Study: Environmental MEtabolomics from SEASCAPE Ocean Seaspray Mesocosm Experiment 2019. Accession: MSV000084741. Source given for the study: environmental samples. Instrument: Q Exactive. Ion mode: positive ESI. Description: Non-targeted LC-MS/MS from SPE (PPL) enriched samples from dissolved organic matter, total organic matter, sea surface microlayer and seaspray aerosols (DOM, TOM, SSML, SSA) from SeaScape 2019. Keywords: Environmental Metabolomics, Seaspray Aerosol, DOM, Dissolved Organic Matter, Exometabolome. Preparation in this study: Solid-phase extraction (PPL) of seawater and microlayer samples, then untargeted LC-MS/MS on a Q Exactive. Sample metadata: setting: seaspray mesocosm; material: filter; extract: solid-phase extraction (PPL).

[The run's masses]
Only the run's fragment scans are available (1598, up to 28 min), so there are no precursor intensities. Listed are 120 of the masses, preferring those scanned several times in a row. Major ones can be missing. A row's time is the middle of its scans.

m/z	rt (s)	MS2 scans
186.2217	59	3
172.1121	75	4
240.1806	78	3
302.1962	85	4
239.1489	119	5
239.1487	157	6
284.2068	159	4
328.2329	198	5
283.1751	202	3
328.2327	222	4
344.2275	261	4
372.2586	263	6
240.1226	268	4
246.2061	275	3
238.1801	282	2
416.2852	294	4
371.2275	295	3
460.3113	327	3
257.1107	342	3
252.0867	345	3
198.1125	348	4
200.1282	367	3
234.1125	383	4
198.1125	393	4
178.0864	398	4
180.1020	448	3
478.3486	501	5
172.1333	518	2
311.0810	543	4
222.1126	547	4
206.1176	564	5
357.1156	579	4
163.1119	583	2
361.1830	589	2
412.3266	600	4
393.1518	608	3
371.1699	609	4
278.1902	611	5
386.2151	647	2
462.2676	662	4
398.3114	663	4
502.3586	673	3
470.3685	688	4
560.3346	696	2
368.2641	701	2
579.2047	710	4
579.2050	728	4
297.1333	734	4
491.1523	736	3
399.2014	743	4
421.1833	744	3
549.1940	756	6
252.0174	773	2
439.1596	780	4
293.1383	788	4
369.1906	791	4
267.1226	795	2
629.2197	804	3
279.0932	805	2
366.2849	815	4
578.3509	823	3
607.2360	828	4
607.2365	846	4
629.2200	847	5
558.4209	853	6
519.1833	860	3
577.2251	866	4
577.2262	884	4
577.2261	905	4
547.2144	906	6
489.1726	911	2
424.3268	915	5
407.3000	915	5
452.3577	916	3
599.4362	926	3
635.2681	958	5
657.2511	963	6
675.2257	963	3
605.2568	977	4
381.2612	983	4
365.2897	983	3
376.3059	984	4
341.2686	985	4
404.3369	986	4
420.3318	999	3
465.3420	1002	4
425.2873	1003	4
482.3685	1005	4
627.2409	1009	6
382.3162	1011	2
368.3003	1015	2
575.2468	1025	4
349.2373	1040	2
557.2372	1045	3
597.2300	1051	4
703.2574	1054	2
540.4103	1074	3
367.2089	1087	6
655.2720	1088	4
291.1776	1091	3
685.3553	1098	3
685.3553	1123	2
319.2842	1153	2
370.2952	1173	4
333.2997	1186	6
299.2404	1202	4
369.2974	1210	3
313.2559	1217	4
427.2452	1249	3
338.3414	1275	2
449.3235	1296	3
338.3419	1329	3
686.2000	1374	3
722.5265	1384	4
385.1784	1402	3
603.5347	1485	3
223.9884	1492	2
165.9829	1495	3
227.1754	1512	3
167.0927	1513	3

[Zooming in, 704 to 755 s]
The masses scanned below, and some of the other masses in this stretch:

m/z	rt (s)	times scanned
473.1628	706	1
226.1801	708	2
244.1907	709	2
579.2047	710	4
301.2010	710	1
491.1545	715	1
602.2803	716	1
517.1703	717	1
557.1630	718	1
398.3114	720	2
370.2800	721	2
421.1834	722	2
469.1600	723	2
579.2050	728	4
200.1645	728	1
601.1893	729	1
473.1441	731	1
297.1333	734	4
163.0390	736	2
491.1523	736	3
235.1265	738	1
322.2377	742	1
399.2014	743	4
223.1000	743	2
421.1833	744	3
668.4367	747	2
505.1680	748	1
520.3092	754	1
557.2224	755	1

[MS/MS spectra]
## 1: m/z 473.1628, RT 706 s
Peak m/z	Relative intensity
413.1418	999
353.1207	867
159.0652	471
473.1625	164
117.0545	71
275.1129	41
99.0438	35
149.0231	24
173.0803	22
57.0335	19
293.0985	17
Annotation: Tentatively CC(=O)OCC(COC(C)=O)OCC(COC(COC(C)=O)COC(C)=O)OC(C)=O or a related isomer (C19H30O12, [M+Na]+). (p = 0.51). Class: Carboxylic acids and derivatives.
Candidates for C19H30O12 [M+Na]+, with the chance of each:
- CC(=O)OCC(COC(C)=O)OCC(COC(COC(C)=O)COC(C)=O)OC(C)=O: 0.23
- CC(=O)OCC(COCC(COC(C)=O)OC(COC(C)=O)COC(C)=O)OC(C)=O: 0.12
- CC(=O)OCC(COCC(COCC(COC(C)=O)OC(C)=O)OC(C)=O)OC(C)=O (in silico): 0.03
- CC(=O)OCC(COCC(COC(C)=O)OC(C)=O)OCC(COC(C)=O)OC(C)=O (in silico): 0.03
- none of these: 0.59
Peak assignments:
- 473.1625: C19H30NaO12+ precursor
- 413.1418: C17H26NaO10+ loss of C2H4O2
- 353.1207: C15H22NaO8+ loss of C4H8O4
- 275.1129: C12H19O7+ loss of C7H11NaO5
- 159.0652: C7H11O4+
- 117.0545: C5H9O3+

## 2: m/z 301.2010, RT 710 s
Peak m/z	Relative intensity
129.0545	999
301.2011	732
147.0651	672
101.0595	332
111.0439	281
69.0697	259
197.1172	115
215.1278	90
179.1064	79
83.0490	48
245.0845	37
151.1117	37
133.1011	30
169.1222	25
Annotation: The ion is C16H29O5+. (p = 0.98).
Peak assignments:
- 301.2011: C16H29O5+ precursor
- 215.1278: C11H19O4+ loss of C5H10O
- 197.1172: C11H17O3+ loss of C5H12O2
- 147.0651: C6H11O4+ loss of C10H18O
- 129.0545: C6H9O3+ loss of C10H20O2
- 111.0439: C6H7O2+ loss of C10H22O3
- 101.0595: C5H9O2+
- 83.0490: C5H7O+
- 69.0697: C5H9+

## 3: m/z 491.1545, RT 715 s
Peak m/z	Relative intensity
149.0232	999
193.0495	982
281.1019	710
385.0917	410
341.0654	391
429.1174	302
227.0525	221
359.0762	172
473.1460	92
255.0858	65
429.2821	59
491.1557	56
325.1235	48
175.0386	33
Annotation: Tentatively O=C(OCCO)c1ccc(C(=O)OCCOC(=O)c2ccc(C(=O)OCCOCCO)cc2)cc1 or a related isomer (C24H26O11, [M+H]+). (p = 0.52). Class: Carboxylic acids and derivatives.
Candidates for C24H26O11 [M+H]+, with the chance of each:
- O=C(OCCO)c1ccc(C(=O)OCCOC(=O)c2ccc(C(=O)OCCOCCO)cc2)cc1: 0.24
- none of these: 0.76
Peak assignments:
- 491.1557: C24H27O11+ precursor
- 429.1174: C22H21O9+ loss of C2H6O2
- 385.0917: C20H17O8+ loss of C4H10O3
- 359.0762: C18H15O8+ loss of C6H12O3
- 341.0654: C18H13O7+ loss of C6H14O4
- 281.1019: C14H17O6+
- 255.0858: C12H15O6+
- 193.0495: C10H9O4+
- 149.0232: C8H5O3+

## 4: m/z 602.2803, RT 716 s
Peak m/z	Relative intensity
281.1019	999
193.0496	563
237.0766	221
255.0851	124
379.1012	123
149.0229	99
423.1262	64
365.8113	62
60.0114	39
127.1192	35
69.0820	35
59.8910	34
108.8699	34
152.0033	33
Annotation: Best ion formula, uncertain: C28H44NO13+. (p = 0.81).
Candidates for C28H40O13 [M+NH4]+, with the chance of each:
- C=CC(=O)OCC(COCC(COC(=O)CC)(COC(=O)CC)COC(=O)CC)(COC(=O)C=C)COC(=O)C=C: 0.12
- none of these: 0.88
Peak assignments:
- 281.1019: C14H17O6+
- 255.0851: C12H15O6+
- 193.0496: C10H9O4+
- 149.0229: C8H5O3+

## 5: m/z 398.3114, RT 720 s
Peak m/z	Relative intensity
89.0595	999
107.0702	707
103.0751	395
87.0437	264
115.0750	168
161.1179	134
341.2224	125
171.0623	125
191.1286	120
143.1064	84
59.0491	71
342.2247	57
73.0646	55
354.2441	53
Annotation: Low-mass fragments fit 143.1064 C8H15O2+, 115.0750 C6H11O2+, 107.0702 C4H11O3+, 103.0751 C5H11O2+, 89.0595 C4H9O2+, 87.0437 C4H7O2+, 73.0646 C4H9O+, 59.0491 C3H7O+.

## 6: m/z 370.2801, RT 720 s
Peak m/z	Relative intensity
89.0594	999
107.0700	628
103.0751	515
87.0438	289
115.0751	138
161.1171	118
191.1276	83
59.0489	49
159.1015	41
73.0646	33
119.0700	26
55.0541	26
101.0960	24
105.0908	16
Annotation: Likely formula C17H36O7 ([M+NH4]+, ion C17H40NO7+). (p = 0.85). Class: Organooxygen compounds.
Peak assignments:
- 191.1276: C9H19O4+
- 161.1171: C8H17O3+
- 159.1015: C8H15O3+
- 115.0751: C6H11O2+
- 107.0700: C4H11O3+
- 103.0751: C5H11O2+
- 89.0594: C4H9O2+
- 87.0438: C4H7O2+
- 59.0489: C3H7O+

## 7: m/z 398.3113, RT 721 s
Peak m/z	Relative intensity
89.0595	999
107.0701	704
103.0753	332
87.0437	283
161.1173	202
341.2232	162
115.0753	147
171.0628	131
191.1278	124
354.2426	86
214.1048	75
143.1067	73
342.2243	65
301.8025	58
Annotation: Low-mass fragments fit 161.1173 C8H17O3+, 143.1067 C8H15O2+, 115.0753 C6H11O2+, 107.0701 C4H11O3+, 103.0753 C5H11O2+, 89.0595 C4H9O2+, 87.0437 C4H7O2+.

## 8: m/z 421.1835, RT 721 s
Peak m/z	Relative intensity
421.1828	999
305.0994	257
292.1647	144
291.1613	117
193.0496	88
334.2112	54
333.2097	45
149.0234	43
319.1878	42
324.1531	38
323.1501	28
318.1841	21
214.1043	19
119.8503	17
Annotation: Best ion formula, uncertain: C20H30NaO8+. (p = 0.51).
Peak assignments:
- 421.1828: C20H30NaO8+ precursor
- 319.1878: C17H28NaO4+ loss of C3H2O4
- 305.0994: C14H18NaO6+ loss of C6H12O2
- 193.0496: C10H9O4+
- 149.0234: C8H5O3+

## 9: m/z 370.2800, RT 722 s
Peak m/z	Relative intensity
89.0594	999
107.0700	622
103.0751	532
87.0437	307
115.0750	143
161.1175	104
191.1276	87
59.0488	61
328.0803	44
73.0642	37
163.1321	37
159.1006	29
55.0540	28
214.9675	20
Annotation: Likely formula C17H36O7 ([M+NH4]+, ion C17H40NO7+). (p = 0.84). Class: Organooxygen compounds.
Peak assignments:
- 191.1276: C9H19O4+
- 161.1175: C8H17O3+
- 115.0750: C6H11O2+
- 107.0700: C4H11O3+
- 103.0751: C5H11O2+
- 89.0594: C4H9O2+
- 87.0437: C4H7O2+
- 59.0488: C3H7O+

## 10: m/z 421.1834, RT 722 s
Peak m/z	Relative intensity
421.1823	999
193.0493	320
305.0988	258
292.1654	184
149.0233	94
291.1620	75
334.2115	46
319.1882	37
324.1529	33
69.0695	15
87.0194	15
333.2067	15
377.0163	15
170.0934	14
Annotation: Best ion formula, uncertain: C20H30NaO8+. (p = 0.51).
Peak assignments:
- 421.1823: C20H30NaO8+ precursor
- 319.1882: C17H28NaO4+ loss of C3H2O4
- 305.0988: C14H18NaO6+ loss of C6H12O2
- 193.0493: C10H9O4+
- 149.0233: C8H5O3+
- 69.0695: C5H9+

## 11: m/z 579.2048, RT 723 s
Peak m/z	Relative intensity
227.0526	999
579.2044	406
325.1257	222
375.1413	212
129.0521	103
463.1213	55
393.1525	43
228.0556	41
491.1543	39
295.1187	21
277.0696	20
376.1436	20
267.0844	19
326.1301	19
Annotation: Likely formula C26H36O13 ([M+Na]+, ion C26H36NaO13+). This scan alone may not settle the call. (p = 0.88).
Peak assignments:
- 579.2044: C26H36NaO13+ precursor
- 463.1213: C20H24NaO11+ loss of C6H12O2
- 393.1525: C18H26NaO8+ loss of C8H10O5
- 375.1413: C18H24NaO7+
- 325.1257: C14H22NaO7+
- 227.0526: C8H12NaO6+
- 129.0521: C4H10NaO3+

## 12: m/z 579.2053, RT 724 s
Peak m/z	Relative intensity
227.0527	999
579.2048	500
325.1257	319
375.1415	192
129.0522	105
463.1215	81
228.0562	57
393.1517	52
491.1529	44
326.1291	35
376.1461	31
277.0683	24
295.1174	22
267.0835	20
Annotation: Likely formula C26H36O13 ([M+Na]+, ion C26H36NaO13+). This scan alone may not settle the call. (p = 0.88).
Peak assignments:
- 579.2048: C26H36NaO13+ precursor
- 463.1215: C20H24NaO11+ loss of C6H12O2
- 393.1517: C18H26NaO8+ loss of C8H10O5
- 375.1415: C18H24NaO7+
- 325.1257: C14H22NaO7+
- 227.0527: C8H12NaO6+
- 129.0522: C4H10NaO3+

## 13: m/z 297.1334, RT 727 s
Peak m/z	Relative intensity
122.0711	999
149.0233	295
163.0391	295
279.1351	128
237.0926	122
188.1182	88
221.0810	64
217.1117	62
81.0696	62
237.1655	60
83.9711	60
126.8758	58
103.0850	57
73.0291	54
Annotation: The ion is C15H21O6+. This scan alone may not settle the call.

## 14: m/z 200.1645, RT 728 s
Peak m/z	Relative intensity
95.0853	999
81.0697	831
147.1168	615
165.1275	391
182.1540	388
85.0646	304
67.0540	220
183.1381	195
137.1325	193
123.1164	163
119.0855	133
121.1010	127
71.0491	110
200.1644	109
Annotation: The ion is C11H22NO2+. (p = 0.96).
Peak assignments:
- 200.1644: C11H22NO2+ precursor
- 183.1381: C11H19O2+ loss of NH3
- 182.1540: C11H20NO+ loss of H2O
- 165.1275: C11H17O+ loss of H2O + NH3
- 147.1168: C11H15+ loss of 2 H2O + NH3
- 137.1325: C10H17+ loss of CH5NO2
- 123.1164: C9H15+ loss of C2H7NO2
- 121.1010: C9H13+
- 119.0855: C9H11+
- 95.0853: C7H11+ loss of C4H11NO2
- 85.0646: C5H9O+ loss of C6H13NO
- 81.0697: C6H9+ loss of C5H13NO2
- 71.0491: C4H7O+ loss of C7H15NO
- 67.0540: C5H7+ loss of C6H15NO2

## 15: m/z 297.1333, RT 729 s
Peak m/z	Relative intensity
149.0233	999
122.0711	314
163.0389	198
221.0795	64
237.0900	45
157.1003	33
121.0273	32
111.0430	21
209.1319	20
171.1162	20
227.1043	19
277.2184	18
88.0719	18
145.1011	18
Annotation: Best ion formula, uncertain: C15H21O6+. (p = 0.57). Class: Benzene and substituted derivatives.
Peak assignments:
- 163.0389: C9H7O3+ loss of C6H14O3
- 149.0233: C8H5O3+ loss of C7H16O3

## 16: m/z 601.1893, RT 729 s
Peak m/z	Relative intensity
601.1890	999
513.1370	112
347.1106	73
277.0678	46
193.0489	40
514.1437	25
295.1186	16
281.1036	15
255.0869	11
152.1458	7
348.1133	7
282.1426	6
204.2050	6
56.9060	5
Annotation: Appears at about the same time as scan 11, and the two masses fit one molecule, C26H36O13, as [M+Na]+ there and [M+2Na-H]+ here. Without that clue: Likely formula C28H34O13 ([M+Na]+, ion C28H34NaO13+). (p = 0.93).
Candidates for C28H34O13 [M+Na]+, with the chance of each:
- O=C(OCCOCCO)c1ccccc1C(=O)OCCOCCOC(=O)c1ccccc1C(=O)OCCOCCO: 0.28
- O=C(OCCOCCO)c1ccc(C(=O)OCCOCCOC(=O)c2ccc(C(=O)OCCOCCO)cc2)cc1 (in silico): 0.13
- none of these: 0.59
Peak assignments:
- 601.1890: C28H34NaO13+ precursor
- 514.1437: C24H27NaO11+•
- 347.1106: C16H20NaO7+
- 277.0678: C12H14NaO6+
- 255.0869: C12H15O6+
- 193.0489: C10H9O4+

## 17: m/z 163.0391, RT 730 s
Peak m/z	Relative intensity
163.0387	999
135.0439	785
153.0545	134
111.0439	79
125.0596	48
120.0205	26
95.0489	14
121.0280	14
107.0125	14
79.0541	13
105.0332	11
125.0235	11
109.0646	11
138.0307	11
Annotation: The ion is C9H7O3+. (p = 1.00).
Peak assignments:
- 163.0387: C9H7O3+ precursor
- 135.0439: C8H7O2+ loss of CO

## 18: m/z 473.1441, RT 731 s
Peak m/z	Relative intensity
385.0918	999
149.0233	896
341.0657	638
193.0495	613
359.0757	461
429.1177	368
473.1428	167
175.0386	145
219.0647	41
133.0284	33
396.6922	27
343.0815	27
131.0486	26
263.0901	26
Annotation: Tentatively O=C1OCCOCCOC(=O)c2cccc(c2)C(=O)OCCOCCOC(=O)c2cccc1c2 or a related isomer (C24H24O10, [M+H]+). (p = 0.52). Class: Carboxylic acids and derivatives.
Peak assignments:
- 473.1428: C24H25O10+ precursor
- 429.1177: C22H21O9+ loss of C2H4O
- 385.0918: C20H17O8+ loss of C4H8O2
- 359.0757: C18H15O8+ loss of C6H10O2
- 341.0657: C18H13O7+ loss of C6H12O3
- 219.0647: C12H11O4+
- 193.0495: C10H9O4+
- 175.0386: C10H7O3+
- 149.0233: C8H5O3+

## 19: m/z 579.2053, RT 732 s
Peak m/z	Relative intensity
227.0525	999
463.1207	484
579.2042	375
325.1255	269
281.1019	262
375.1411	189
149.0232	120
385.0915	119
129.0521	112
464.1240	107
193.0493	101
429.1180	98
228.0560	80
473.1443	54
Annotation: Likely formula C26H36O13 ([M+Na]+, ion C26H36NaO13+). This scan alone may not settle the call. (p = 0.88).
Peak assignments:
- 579.2042: C26H36NaO13+ precursor
- 473.1443: C24H25O10+
- 463.1207: C20H24NaO11+ loss of C6H12O2
- 375.1411: C18H24NaO7+
- 325.1255: C14H22NaO7+
- 281.1019: C14H17O6+
- 227.0525: C8H12NaO6+
- 193.0493: C10H9O4+
- 149.0232: C8H5O3+
- 129.0521: C4H10NaO3+

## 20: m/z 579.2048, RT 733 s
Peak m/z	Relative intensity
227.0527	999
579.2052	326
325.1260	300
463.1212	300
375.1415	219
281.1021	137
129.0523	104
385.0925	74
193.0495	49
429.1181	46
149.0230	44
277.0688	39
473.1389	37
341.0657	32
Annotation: Likely formula C26H36O13 ([M+Na]+, ion C26H36NaO13+). This scan alone may not settle the call. (p = 0.89).
Peak assignments:
- 579.2052: C26H36NaO13+ precursor
- 463.1212: C20H24NaO11+ loss of C6H12O2
- 375.1415: C18H24NaO7+
- 325.1260: C14H22NaO7+
- 281.1021: C14H17O6+
- 227.0527: C8H12NaO6+
- 193.0495: C10H9O4+
- 149.0230: C8H5O3+
- 129.0523: C4H10NaO3+

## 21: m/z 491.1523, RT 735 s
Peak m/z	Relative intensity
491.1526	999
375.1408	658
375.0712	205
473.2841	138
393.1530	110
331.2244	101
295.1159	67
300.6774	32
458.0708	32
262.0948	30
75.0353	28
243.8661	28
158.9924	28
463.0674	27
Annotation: Best ion formula, uncertain: C22H28NaO11+. This scan alone may not settle the call. (p = 0.72).
Peak assignments:
- 491.1526: C22H28NaO11+ precursor
- 393.1530: C20H25O8+ loss of C2H3NaO3
- 375.1408: C18H24NaO7+ loss of C4H4O4
- 158.9924: C5H3O6+

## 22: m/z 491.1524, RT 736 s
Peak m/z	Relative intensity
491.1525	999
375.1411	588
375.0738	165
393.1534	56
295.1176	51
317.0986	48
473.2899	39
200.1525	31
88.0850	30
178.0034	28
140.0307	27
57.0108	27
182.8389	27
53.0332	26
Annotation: Best ion formula, uncertain: C22H28NaO11+. This scan alone may not settle the call. (p = 0.72).
Peak assignments:
- 491.1525: C22H28NaO11+ precursor
- 393.1534: C20H25O8+ loss of C2H3NaO3
- 375.1411: C18H24NaO7+ loss of C4H4O4
- 317.0986: C15H18NaO6+ loss of C7H10O5
- 295.1176: C15H19O6+ loss of C7H9NaO5

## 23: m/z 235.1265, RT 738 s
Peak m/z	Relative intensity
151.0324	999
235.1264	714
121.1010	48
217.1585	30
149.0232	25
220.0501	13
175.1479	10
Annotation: Likely formula C13H18N2S ([M+H]+, ion C13H19N2S+). (p = 0.89).
Peak assignments:
- 235.1264: C13H19N2S+ precursor
- 151.0324: C7H7N2S+ loss of C6H12
- 121.1010: C9H13+ loss of C4H6N2S

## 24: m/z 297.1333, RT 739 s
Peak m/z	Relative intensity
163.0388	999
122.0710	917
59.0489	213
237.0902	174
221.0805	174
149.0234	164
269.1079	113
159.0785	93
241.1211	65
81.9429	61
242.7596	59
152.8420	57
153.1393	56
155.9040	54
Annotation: Best ion formula, uncertain: C15H21O6+. This scan alone may not settle the call. (p = 0.82).
Peak assignments:
- 221.0805: C12H13O4+ loss of C3H8O2
- 163.0388: C9H7O3+ loss of C6H14O3
- 149.0234: C8H5O3+ loss of C7H16O3
- 59.0489: C3H7O+

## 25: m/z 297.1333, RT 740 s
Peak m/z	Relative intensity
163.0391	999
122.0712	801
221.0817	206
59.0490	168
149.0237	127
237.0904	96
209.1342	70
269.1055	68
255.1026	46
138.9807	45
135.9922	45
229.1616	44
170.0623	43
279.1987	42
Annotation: Best ion formula, uncertain: C15H21O6+. This scan alone may not settle the call. (p = 0.82).
Peak assignments:
- 163.0391: C9H7O3+ loss of C6H14O3
- 149.0237: C8H5O3+ loss of C7H16O3
- 59.0490: C3H7O+

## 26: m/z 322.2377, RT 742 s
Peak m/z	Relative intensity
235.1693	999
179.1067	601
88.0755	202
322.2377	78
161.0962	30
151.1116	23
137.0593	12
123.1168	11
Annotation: Likely formula C19H31NO3 ([M+H]+, ion C19H32NO3+). (p = 0.95).
Candidates for C19H31NO3 [M+H]+, with the chance of each:
- CC(C)(C)c1cc(CN2CCOCC2)c(O)c(C(C)(C)C)c1O (in silico): 0.14
- CC(C)(C)CC(C)(C)c1cc(O)c(O)c(CN2CCOCC2)c1: 0.10
- CCCCCC(C)(C)c1cc(O)c(O)c(CN2CCOCC2)c1: 0.04
- CC(C)(C)c1cc(CN2CCOCC2)cc(C(C)(C)CO)c1O (in silico): 0.04
- none of these: 0.68
Peak assignments:
- 322.2377: C19H32NO3+ precursor
- 235.1693: C15H23O2+ loss of C4H9NO
- 179.1067: C11H15O2+ loss of C8H17NO
- 88.0755: C4H10NO+

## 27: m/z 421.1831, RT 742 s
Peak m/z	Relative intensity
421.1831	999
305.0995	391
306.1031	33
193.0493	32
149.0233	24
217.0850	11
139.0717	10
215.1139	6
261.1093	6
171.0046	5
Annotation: Likely formula C20H30O8 ([M+Na]+, ion C20H30NaO8+). (p = 0.86). Class: Benzene and substituted derivatives.
Candidates for C20H30O8 [M+Na]+, with the chance of each:
- bis[2-(2-ethoxyethoxy)ethyl] benzene-1,2-dicarboxylate, CCOCCOCCOC(=O)c1ccccc1C(=O)OCCOCCOCC: 0.24
- bis[2-(2-ethoxyethoxy)ethyl] benzene-1,3-dicarboxylate, CCOCCOCCOC(=O)c1cccc(C(=O)OCCOCCOCC)c1: 0.06
- bis[2-(2-ethoxyethoxy)ethyl] benzene-1,4-dicarboxylate, CCOCCOCCOC(=O)c1ccc(C(=O)OCCOCCOCC)cc1: 0.05
- bis[1-(1-ethoxyethoxy)ethyl] benzene-1,4-dicarboxylate, CCOC(C)OC(C)OC(=O)c1ccc(C(=O)OC(C)OC(C)OCC)cc1: 0.04
- CC(O)COCC(C)OC(=O)c1ccc(C(=O)OC(C)COCC(C)O)cc1: 0.04
- none of these: 0.57
Peak assignments:
- 421.1831: C20H30NaO8+ precursor
- 305.0995: C14H18NaO6+ loss of C6H12O2
- 193.0493: C10H9O4+
- 149.0233: C8H5O3+

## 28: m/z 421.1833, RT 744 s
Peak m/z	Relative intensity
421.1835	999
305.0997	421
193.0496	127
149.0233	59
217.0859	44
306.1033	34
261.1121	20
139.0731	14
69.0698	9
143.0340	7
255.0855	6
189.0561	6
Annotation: Likely formula C20H30O8 ([M+Na]+, ion C20H30NaO8+). (p = 0.86). Class: Benzene and substituted derivatives.
Candidates for C20H30O8 [M+Na]+, with the chance of each:
- bis[2-(2-ethoxyethoxy)ethyl] benzene-1,2-dicarboxylate, CCOCCOCCOC(=O)c1ccccc1C(=O)OCCOCCOCC: 0.24
- bis[2-(2-ethoxyethoxy)ethyl] benzene-1,3-dicarboxylate, CCOCCOCCOC(=O)c1cccc(C(=O)OCCOCCOCC)c1: 0.06
- bis[2-(2-ethoxyethoxy)ethyl] benzene-1,4-dicarboxylate, CCOCCOCCOC(=O)c1ccc(C(=O)OCCOCCOCC)cc1: 0.05
- bis[1-(1-ethoxyethoxy)ethyl] benzene-1,4-dicarboxylate, CCOC(C)OC(C)OC(=O)c1ccc(C(=O)OC(C)OC(C)OCC)cc1: 0.04
- CC(O)COCC(C)OC(=O)c1ccc(C(=O)OC(C)COCC(C)O)cc1: 0.04
- none of these: 0.57
Peak assignments:
- 421.1835: C20H30NaO8+ precursor
- 305.0997: C14H18NaO6+ loss of C6H12O2
- 261.1121: C15H17O4+
- 217.0859: C13H13O3+
- 193.0496: C10H9O4+
- 149.0233: C8H5O3+

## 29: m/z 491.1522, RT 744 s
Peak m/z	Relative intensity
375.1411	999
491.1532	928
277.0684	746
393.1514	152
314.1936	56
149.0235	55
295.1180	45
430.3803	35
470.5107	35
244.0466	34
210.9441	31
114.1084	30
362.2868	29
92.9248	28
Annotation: Likely formula C22H28O11 ([M+Na]+, ion C22H28NaO11+). (p = 0.82).
Peak assignments:
- 491.1532: C22H28NaO11+ precursor
- 393.1514: C18H26NaO8+ loss of C4H2O3
- 375.1411: C18H24NaO7+ loss of C4H4O4
- 295.1180: C15H19O6+ loss of C7H9NaO5
- 277.0684: C12H14NaO6+
- 149.0235: C8H5O3+

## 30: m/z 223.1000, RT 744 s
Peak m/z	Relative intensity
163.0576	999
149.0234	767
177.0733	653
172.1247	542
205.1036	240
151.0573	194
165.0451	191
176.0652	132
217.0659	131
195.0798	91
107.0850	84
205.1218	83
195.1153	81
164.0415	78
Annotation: Low-mass fragments fit 107.0850 C8H11+.

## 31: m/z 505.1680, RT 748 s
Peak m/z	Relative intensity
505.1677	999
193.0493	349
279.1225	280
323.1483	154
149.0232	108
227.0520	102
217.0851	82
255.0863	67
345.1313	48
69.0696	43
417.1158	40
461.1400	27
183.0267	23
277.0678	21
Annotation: Likely formula C23H30O11 ([M+Na]+, ion C23H30NaO11+). (p = 0.84).
Peak assignments:
- 505.1677: C23H30NaO11+ precursor
- 461.1400: C21H26NaO10+ loss of C2H4O
- 417.1158: C19H22NaO9+ loss of C4H8O2
- 345.1313: C17H22NaO6+ loss of C6H8O5
- 323.1483: C17H23O6+ loss of C6H7NaO5
- 279.1225: C15H19O5+
- 277.0678: C12H14NaO6+
- 255.0863: C12H15O6+
- 227.0520: C8H12NaO6+
- 217.0851: C13H13O3+
- 193.0493: C10H9O4+
- 183.0267: C6H8NaO5+
- 149.0232: C8H5O3+
- 69.0696: C5H9+

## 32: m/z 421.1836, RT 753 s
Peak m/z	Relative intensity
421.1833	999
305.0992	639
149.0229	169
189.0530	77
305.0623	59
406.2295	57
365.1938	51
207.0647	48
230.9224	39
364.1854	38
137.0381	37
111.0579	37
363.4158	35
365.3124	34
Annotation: Best ion formula, uncertain: C20H30NaO8+. (p = 0.63). Class: Benzene and substituted derivatives.
Candidates for C20H30O8 [M+Na]+, with the chance of each:
- bis[2-(2-ethoxyethoxy)ethyl] benzene-1,2-dicarboxylate, CCOCCOCCOC(=O)c1ccccc1C(=O)OCCOCCOCC: 0.11
- none of these: 0.89
Peak assignments:
- 421.1833: C20H30NaO8+ precursor
- 365.1938: C18H30NaO6+ loss of C2O2
- 305.0992: C14H18NaO6+ loss of C6H12O2
- 305.0623: C13H14NaO7+ loss of C7H16O
- 207.0647: C11H11O4+
- 189.0530: C9H10NaO3+
- 149.0229: C8H5O3+

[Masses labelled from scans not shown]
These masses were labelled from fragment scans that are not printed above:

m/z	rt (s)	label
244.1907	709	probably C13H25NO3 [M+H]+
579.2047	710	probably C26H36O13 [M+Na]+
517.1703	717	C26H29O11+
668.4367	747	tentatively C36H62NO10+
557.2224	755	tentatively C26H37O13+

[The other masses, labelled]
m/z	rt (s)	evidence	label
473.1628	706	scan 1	tentatively CC(=O)OCC(COC(C)=O)OCC(COC(COC(C)=O)COC(C)=O)OC(C)=O or an isomer, C19H30O12 [M+Na]+, usually a lab contaminant
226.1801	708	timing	probably [M+H-H2O]+ of the molecule that gives 244.1907 (C13H25NO3)
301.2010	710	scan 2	C16H29O5+
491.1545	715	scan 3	tentatively O=C(OCCO)c1ccc(C(=O)OCCOC(=O)c2ccc(C(=O)OCCOCCO)cc2)cc1 or an isomer, C24H26O11 [M+H]+, usually a lab contaminant
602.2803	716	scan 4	tentatively C28H44NO13+
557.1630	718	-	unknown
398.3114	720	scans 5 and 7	unknown
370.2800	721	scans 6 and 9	probably C17H36O7 [M+NH4]+
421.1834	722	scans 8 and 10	tentatively C20H30NaO8+
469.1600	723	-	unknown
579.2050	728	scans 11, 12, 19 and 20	probably C26H36O13 [M+Na]+
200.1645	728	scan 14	C11H22NO2+
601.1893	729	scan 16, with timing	probably C28H34O13 [M+Na]+, though it may just be [M+2Na-H]+ of the molecule that gives 579.2050 (C26H36O13)
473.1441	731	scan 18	tentatively O=C1OCCOCCOC(=O)c2cccc(c2)C(=O)OCCOCCOC(=O)c2cccc1c2 or an isomer, C24H24O10 [M+H]+, usually a lab contaminant
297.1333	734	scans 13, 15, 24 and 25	probably C15H21O6+
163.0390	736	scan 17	C9H7O3+
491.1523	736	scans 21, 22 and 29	probably C22H28O11 [M+Na]+
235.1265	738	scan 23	probably C13H18N2S [M+H]+
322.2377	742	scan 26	probably C19H31NO3 [M+H]+
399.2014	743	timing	probably [M+H]+ of the molecule that gives 421.1833 (C20H30O8)
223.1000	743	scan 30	unknown
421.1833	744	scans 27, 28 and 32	probably C20H30O8 [M+Na]+
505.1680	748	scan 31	probably C23H30O11 [M+Na]+
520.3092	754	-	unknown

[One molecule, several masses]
- At 709 s, 2 masses probably come from one molecule, C13H25NO3: 244.1907 [M+H]+ and 226.1801 [M+H-H2O]+.
- At 744 s, 2 masses probably come from one molecule, C20H30O8: 421.1833 [M+Na]+ and 399.2014 [M+H]+.